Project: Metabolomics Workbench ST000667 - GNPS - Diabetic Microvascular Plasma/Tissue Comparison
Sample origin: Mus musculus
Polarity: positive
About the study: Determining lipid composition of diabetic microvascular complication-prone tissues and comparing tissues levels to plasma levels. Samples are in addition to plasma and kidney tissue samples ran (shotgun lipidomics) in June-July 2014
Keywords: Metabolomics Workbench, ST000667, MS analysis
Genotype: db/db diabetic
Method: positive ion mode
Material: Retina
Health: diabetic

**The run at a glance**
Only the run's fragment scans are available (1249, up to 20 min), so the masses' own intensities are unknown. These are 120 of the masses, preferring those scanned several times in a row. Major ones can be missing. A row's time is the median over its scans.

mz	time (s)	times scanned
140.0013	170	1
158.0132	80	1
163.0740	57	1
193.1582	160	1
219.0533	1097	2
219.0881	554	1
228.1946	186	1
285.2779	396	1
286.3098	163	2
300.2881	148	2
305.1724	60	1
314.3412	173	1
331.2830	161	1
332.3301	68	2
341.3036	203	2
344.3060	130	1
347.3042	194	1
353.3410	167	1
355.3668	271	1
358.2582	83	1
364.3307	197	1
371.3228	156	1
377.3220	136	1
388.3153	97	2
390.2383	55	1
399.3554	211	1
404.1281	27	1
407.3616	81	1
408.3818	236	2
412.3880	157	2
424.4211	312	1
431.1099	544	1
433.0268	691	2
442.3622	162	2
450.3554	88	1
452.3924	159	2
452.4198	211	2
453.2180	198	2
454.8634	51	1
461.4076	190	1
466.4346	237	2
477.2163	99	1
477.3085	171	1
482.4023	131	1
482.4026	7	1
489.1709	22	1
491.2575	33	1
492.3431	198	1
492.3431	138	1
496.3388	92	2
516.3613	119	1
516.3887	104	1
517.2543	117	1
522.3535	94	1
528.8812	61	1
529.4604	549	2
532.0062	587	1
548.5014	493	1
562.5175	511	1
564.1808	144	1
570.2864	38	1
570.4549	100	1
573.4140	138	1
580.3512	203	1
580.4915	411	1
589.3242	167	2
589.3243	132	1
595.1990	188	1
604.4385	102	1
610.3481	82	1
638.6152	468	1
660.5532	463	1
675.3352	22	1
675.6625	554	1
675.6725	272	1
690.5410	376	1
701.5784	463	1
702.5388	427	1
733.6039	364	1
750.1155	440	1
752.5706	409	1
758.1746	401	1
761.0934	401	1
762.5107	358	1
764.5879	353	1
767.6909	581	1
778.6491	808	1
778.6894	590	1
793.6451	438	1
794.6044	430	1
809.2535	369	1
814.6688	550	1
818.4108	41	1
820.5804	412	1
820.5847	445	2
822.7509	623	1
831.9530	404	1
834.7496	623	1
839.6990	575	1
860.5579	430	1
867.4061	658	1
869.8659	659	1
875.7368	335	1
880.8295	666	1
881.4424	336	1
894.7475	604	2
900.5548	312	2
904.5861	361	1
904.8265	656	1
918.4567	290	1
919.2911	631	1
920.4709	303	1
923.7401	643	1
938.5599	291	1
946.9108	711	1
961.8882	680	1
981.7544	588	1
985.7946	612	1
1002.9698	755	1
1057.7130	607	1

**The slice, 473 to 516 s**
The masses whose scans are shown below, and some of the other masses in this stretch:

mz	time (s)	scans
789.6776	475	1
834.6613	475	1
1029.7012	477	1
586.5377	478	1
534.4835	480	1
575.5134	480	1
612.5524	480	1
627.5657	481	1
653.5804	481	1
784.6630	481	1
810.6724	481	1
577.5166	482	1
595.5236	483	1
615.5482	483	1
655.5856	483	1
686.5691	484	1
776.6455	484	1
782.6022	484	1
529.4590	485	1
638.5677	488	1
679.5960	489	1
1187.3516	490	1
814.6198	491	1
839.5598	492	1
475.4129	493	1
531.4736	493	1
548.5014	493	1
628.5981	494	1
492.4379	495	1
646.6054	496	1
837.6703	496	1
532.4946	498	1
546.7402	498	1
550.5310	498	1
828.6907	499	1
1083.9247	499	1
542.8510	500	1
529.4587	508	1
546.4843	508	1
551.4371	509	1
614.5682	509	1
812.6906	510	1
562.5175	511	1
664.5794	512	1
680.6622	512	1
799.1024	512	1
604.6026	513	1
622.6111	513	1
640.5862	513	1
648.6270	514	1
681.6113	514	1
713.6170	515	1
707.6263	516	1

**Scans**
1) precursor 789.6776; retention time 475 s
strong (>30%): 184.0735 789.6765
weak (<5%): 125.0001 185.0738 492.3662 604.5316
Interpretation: Fragments are those of a sphingomyelin. Mass fits SM 40:0;O2, C45H93N2O6P, as [M+H]+. Only the total of carbons and double bonds is known.
Annotated peaks: m/z 125.0001 C2H6O4P+; m/z 184.0735 C5H15NO4P+; m/z 789.6765 precursor

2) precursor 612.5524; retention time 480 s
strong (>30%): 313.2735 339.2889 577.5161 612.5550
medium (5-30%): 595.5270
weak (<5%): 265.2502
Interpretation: diacylglycerol; DG 16:0_18:1; C37H70O5; [M+NH4]+. Double-bond positions are not determined.
Annotated peaks: m/z 313.2735 C19H37O3+; m/z 339.2889 C21H39O3+; m/z 595.5270 C37H71O5+ (loss of NH3); m/z 612.5550 precursor

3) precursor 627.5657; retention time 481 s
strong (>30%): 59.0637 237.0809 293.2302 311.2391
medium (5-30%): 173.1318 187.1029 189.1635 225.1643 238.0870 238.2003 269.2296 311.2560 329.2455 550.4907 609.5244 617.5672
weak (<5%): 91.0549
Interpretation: Ion formula C37H75N2O5+; adduct and structure open. Another ion of the same compound would help confirm this.

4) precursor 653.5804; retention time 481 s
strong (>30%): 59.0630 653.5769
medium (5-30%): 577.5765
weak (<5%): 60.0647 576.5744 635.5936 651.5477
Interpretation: Ion formula C39H77N2O5+; adduct and structure open. Another ion of the same compound would help confirm this.

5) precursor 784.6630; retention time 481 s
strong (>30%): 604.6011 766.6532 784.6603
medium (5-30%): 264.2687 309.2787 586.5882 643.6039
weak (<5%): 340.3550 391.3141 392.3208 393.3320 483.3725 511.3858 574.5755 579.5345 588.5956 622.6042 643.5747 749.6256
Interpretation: Formula only (level 4): C46H89NO8, [M+H]+.
Annotated peaks: m/z 264.2687 C18H34N+; m/z 309.2787 C20H37O2+; m/z 604.6011 C40H78NO2+ (loss of C6H12O6); m/z 643.6039 C43H79O3+; m/z 749.6256 C46H85O7+ (loss of H2O + NH3); m/z 766.6532 C46H88NO7+ (loss of H2O); m/z 784.6603 precursor

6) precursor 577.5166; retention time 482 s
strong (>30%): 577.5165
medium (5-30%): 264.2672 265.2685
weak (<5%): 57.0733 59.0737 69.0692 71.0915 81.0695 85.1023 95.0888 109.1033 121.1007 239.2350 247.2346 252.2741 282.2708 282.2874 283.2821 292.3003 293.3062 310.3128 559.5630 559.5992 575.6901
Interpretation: Ion formula probably C37H69O4+. Another ion of the same compound would help confirm this.

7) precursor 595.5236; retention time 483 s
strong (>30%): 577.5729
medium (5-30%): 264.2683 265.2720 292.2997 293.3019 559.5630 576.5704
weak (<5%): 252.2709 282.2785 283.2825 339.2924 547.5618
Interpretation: Comes out with scan 2, and together they fit one molecule, C37H70O5, as [M+NH4]+ there and [M+H]+ here. That would make the ion C37H71O5+.

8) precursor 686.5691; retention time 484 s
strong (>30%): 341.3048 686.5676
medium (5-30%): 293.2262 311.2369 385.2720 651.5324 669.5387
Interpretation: The fragments point to diacylglycerol: DG 18:0_22:6, C43H72O5, [M+NH4]+.
Annotated peaks: m/z 293.2262 C22H29+; m/z 311.2369 C22H31O+; m/z 341.3048 C21H41O3+; m/z 385.2720 C25H37O3+; m/z 651.5324 C43H71O4+ (loss of H2O + NH3); m/z 686.5676 precursor

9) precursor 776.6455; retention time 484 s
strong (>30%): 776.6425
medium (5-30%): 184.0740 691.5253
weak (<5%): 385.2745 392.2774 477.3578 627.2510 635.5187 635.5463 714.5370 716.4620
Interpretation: [M+H]+ of PC O-36:0, C44H90NO7P (rule-based lipid annotation).
Annotated peaks: m/z 184.0740 C5H15NO4P+; m/z 385.2745 C25H37O3+

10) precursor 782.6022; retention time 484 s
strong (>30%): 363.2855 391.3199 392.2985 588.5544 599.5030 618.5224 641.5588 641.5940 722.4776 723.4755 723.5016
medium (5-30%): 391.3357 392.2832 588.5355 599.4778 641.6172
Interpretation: Ion formula probably C45H85NO7P+.

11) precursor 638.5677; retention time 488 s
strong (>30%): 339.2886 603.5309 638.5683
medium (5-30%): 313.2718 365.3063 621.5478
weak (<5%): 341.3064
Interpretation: Lipid: DG 18:1_18:1 (C39H72O5, [M+NH4]+).
Annotated peaks: m/z 339.2886 C21H39O3+; m/z 365.3063 C23H41O3+; m/z 621.5478 C39H73O5+ (loss of NH3); m/z 638.5683 precursor

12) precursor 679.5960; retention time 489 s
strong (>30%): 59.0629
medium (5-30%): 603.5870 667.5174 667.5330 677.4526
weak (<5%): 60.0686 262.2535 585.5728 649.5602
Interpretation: Ion formula C41H79N2O5+; adduct and structure open. Another ion of the same compound would help confirm this.

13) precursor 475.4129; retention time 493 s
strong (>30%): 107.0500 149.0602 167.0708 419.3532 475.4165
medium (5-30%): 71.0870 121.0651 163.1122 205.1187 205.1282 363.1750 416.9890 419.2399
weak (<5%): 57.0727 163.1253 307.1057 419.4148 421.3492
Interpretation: [M+H]+ of C31H54O3; a weak lead is octadecyl 3-(3-tert-butyl-4-hydroxyphenyl)propanoate, CCCCCCCCCCCCCCCCCCOC(=O)CCc1ccc(O)c(C(C)(C)C)c1 or something close to it. Estimated probability 0.58. Class: Fatty Acyls.
Annotated peaks: m/z 107.0500 C7H7O+; m/z 121.0651 C8H9O+; m/z 149.0602 C9H9O2+; m/z 163.1122 C11H15O+; m/z 167.0708 C9H11O3+; m/z 419.3532 C27H47O3+ (loss of C4H8); m/z 475.4165 precursor

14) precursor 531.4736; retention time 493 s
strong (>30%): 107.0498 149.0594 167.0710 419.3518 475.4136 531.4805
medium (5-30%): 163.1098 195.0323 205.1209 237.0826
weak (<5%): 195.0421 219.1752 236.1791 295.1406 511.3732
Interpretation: Likely Irganox 1076, CCCCCCCCCCCCCCCCCCOC(=O)CCc1cc(C(C)(C)C)c(O)c(C(C)(C)C)c1 or a close isomer (C35H62O3, [M+H]+). Estimated probability 0.77. Class: Fatty Acyls.
Annotated peaks: m/z 107.0498 C7H7O+; m/z 149.0594 C9H9O2+; m/z 167.0710 C9H11O3+; m/z 419.3518 C27H47O3+ (loss of C8H16); m/z 475.4136 C31H55O3+ (loss of C4H8); m/z 531.4805 precursor

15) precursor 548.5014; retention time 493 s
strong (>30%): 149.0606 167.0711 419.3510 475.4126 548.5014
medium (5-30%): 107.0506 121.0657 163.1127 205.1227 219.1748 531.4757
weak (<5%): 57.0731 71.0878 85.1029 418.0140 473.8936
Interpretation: Comes out with scan 14, and the two masses fit one molecule, C35H62O3, as [M+H]+ there and [M+NH4]+ here. That would make the ion C35H66NO3+.
Annotated peaks: m/z 121.0657 C8H9O+; m/z 149.0606 C9H9O2+; m/z 163.1127 C11H15O+; m/z 167.0711 C9H11O3+; m/z 205.1227 C13H17O2+; m/z 219.1748 C15H23O+; m/z 419.3510 C27H47O3+ (loss of C8H19N); m/z 475.4126 C31H55O3+ (loss of C4H11N); m/z 531.4757 C35H63O3+ (loss of NH3); m/z 548.5014 precursor

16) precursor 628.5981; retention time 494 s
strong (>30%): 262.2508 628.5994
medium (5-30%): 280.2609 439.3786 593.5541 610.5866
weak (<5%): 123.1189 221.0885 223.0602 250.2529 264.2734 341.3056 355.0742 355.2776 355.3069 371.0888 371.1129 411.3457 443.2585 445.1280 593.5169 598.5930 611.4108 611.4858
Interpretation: Ion formula probably C42H78NO2+.

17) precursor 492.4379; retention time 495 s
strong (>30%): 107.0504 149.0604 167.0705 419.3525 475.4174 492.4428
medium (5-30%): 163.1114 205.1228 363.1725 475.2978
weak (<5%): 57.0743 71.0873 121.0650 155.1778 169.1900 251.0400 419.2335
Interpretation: Comes out with scan 13, and together they fit one molecule, C31H54O3, as [M+H]+ there and [M+NH4]+ here. [M+NH4]+ of C31H54O3; a weak lead is octadecyl 3-(3-tert-butyl-4-hydroxyphenyl)propanoate, CCCCCCCCCCCCCCCCCCOC(=O)CCc1ccc(O)c(C(C)(C)C)c1 or something close to it. Estimated probability 0.52. Class: Fatty Acyls.
Candidates for C31H54O3 [M+NH4]+, with the chance of each: octadecyl 3-(3-tert-butyl-4-hydroxyphenyl)propanoate, CCCCCCCCCCCCCCCCCCOC(=O)CCc1ccc(O)c(C(C)(C)C)c1 44%; tetradecyl 3-(3,5-ditert-butyl-4-hydroxyphenyl)propanoate, CCCCCCCCCCCCCCOC(=O)CCc1cc(C(C)(C)C)c(O)c(C(C)(C)C)c1 10%; octadecan-2-yl 3-(3-tert-butyl-4-hydroxyphenyl)propanoate, CCCCCCCCCCCCCCCCC(C)OC(=O)CCc1ccc(O)c(C(C)(C)C)c1 7%; octadecyl 3-(2-tert-butyl-4-hydroxyphenyl)propanoate, CCCCCCCCCCCCCCCCCCOC(=O)CCc1ccc(O)cc1C(C)(C)C 5%; not listed 34%
Annotated peaks: m/z 149.0604 C9H9O2+; m/z 163.1114 C11H15O+; m/z 167.0705 C9H11O3+; m/z 205.1228 C13H17O2+; m/z 419.3525 C27H47O3+ (loss of C4H11N); m/z 475.4174 C31H55O3+ (loss of NH3); m/z 492.4428 precursor

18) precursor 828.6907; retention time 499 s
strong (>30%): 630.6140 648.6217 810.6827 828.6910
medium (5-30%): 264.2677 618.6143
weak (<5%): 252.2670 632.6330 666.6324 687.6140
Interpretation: Ion C48H94NO9+, likely [M+H]+ of C48H93NO9; structure open. Estimated probability 1.00.
Annotated peaks: m/z 264.2677 C18H34N+; m/z 648.6217 C46H80O+•; m/z 810.6827 C48H92NO8+ (loss of H2O); m/z 828.6910 precursor

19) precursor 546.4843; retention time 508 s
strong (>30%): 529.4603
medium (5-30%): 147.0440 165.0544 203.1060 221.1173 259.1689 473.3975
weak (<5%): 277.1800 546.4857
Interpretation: Ion formula C35H64NO3+; adduct and structure open. Estimated probability 1.00.
Annotated peaks: m/z 147.0440 C9H7O2+; m/z 165.0544 C9H9O3+; m/z 203.1060 C13H15O2+; m/z 221.1173 C13H17O3+; m/z 259.1689 C17H23O2+; m/z 277.1800 C17H25O3+; m/z 473.3975 C31H53O3+ (loss of C4H11N); m/z 529.4603 C35H61O3+ (loss of NH3); m/z 546.4857 precursor

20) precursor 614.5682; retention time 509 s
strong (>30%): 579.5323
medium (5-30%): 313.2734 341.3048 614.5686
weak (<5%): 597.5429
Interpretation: diacylglycerol; DG 16:0_18:0; C37H72O5; [M+NH4]+. Branching and the place of the chain on the backbone are not determined.
Annotated peaks: m/z 313.2734 C19H37O3+; m/z 341.3048 C21H41O3+; m/z 579.5323 C37H71O4+ (loss of H2O + NH3); m/z 614.5686 precursor

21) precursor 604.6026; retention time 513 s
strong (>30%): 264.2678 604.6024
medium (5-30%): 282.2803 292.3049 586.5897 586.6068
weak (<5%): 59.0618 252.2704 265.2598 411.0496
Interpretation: Ion formula C40H78NO2+; adduct and structure open. Estimated probability 1.00. Class: Sphingolipids.
Annotated peaks: m/z 264.2678 C18H34N+; m/z 282.2803 C18H36NO+; m/z 586.5897 C40H76NO+ (loss of H2O); m/z 604.6024 precursor

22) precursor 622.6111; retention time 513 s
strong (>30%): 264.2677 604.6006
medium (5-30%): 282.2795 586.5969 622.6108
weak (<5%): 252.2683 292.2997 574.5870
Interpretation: ceramide; Cer 18:1;O2/22:0; C40H79NO3; [M+H]+. Double-bond positions are not determined.
Annotated peaks: m/z 252.2683 C17H34N+; m/z 264.2677 C18H34N+; m/z 282.2795 C18H36NO+; m/z 604.6006 C40H78NO2+ (loss of H2O); m/z 622.6108 precursor

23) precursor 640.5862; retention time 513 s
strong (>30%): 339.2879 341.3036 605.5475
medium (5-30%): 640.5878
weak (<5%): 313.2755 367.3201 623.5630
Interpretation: DG 18:0_18:1, C39H74O5, [M+NH4]+; diacylglycerol by its class-specific fragments.
Annotated peaks: m/z 339.2879 C21H39O3+; m/z 341.3036 C21H41O3+; m/z 605.5475 C39H73O4+ (loss of H2O + NH3); m/z 623.5630 C39H75O5+ (loss of NH3); m/z 640.5878 precursor

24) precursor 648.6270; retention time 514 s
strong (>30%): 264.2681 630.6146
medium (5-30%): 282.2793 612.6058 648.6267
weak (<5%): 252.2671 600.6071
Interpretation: The fragments point to ceramide: Cer 18:1;O2/24:1, C42H81NO3, [M+H]+. Double-bond positions are not determined.
Annotated peaks: m/z 264.2681 C18H34N+; m/z 282.2793 C18H36NO+; m/z 612.6058 C42H78NO+ (loss of 2 H2O); m/z 648.6267 precursor

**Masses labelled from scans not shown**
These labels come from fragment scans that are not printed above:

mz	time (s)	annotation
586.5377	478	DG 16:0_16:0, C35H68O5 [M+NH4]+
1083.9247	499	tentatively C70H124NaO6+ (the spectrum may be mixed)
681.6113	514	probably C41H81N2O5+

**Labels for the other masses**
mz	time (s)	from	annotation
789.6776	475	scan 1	SM 40:0;O2, C45H93N2O6P [M+H]+
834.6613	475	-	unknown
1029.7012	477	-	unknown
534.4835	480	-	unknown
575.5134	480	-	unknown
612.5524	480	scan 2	DG 16:0_18:1, C37H70O5 [M+NH4]+
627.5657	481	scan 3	probably C37H75N2O5+
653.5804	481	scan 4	probably C39H77N2O5+
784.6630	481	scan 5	probably C46H89NO8 [M+H]+
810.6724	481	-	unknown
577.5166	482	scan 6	tentatively C37H69O4+
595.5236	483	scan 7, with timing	probably [M+H]+ of the molecule that gives 612.5524 (DG 16:0_18:1)
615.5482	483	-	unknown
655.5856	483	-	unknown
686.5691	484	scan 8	DG 18:0_22:6, C43H72O5 [M+NH4]+
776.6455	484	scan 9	PC O-36:0, C44H90NO7P [M+H]+
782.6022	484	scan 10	tentatively C45H85NO7P+
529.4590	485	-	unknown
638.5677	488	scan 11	DG 18:1_18:1, C39H72O5 [M+NH4]+
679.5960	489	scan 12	probably C41H79N2O5+
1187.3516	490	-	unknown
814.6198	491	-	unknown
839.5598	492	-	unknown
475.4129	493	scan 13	tentatively octadecyl 3-(3-tert-butyl-4-hydroxyphenyl)propanoate or an isomer, C31H54O3 [M+H]+, usually a lab contaminant
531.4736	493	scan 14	likely Irganox 1076 or an isomer, C35H62O3 [M+H]+, usually a lab contaminant
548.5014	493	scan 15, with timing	probably [M+NH4]+ of the molecule that gives 531.4736 (likely Irganox 1076 or an isomer), usually a lab contaminant
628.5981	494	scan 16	tentatively C42H78NO2+
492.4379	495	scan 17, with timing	probably [M+NH4]+ of the molecule that gives 475.4129 (C31H54O3), usually a lab contaminant
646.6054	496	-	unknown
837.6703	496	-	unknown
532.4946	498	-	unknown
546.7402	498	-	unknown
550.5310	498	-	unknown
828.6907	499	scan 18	probably C48H93NO9 [M+H]+
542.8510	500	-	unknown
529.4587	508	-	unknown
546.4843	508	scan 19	C35H64NO3+
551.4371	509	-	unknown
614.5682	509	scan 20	DG 16:0_18:0, C37H72O5 [M+NH4]+
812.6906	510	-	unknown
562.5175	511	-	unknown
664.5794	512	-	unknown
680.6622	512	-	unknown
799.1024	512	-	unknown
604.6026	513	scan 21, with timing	probably [M+H-H2O]+ of the molecule that gives 622.6111 (Cer 18:1;O2/22:0)
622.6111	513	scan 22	Cer 18:1;O2/22:0, C40H79NO3 [M+H]+
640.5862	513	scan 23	DG 18:0_18:1, C39H74O5 [M+NH4]+
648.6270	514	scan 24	Cer 18:1;O2/24:1, C42H81NO3 [M+H]+
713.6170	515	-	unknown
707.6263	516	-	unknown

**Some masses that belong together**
- At 480 s, 2 masses probably come from one molecule, DG 16:0_18:1 (C37H70O5): 612.5524 [M+NH4]+ and 595.5236 [M+H]+.
- At 493 s, 2 masses probably come from one molecule, tentatively octadecyl 3-(3-tert-butyl-4-hydroxyphenyl)propanoate or an isomer (C31H54O3), usually a lab contaminant: 475.4129 [M+H]+ and 492.4379 [M+NH4]+.
- At 493 s, 2 masses probably come from one molecule, likely Irganox 1076 or an isomer (C35H62O3), usually a lab contaminant: 531.4736 [M+H]+ and 548.5014 [M+NH4]+.
- At 513 s, 2 masses probably come from one molecule, Cer 18:1;O2/22:0 (C40H79NO3): 622.6111 [M+H]+ and 604.6026 [M+H-H2O]+.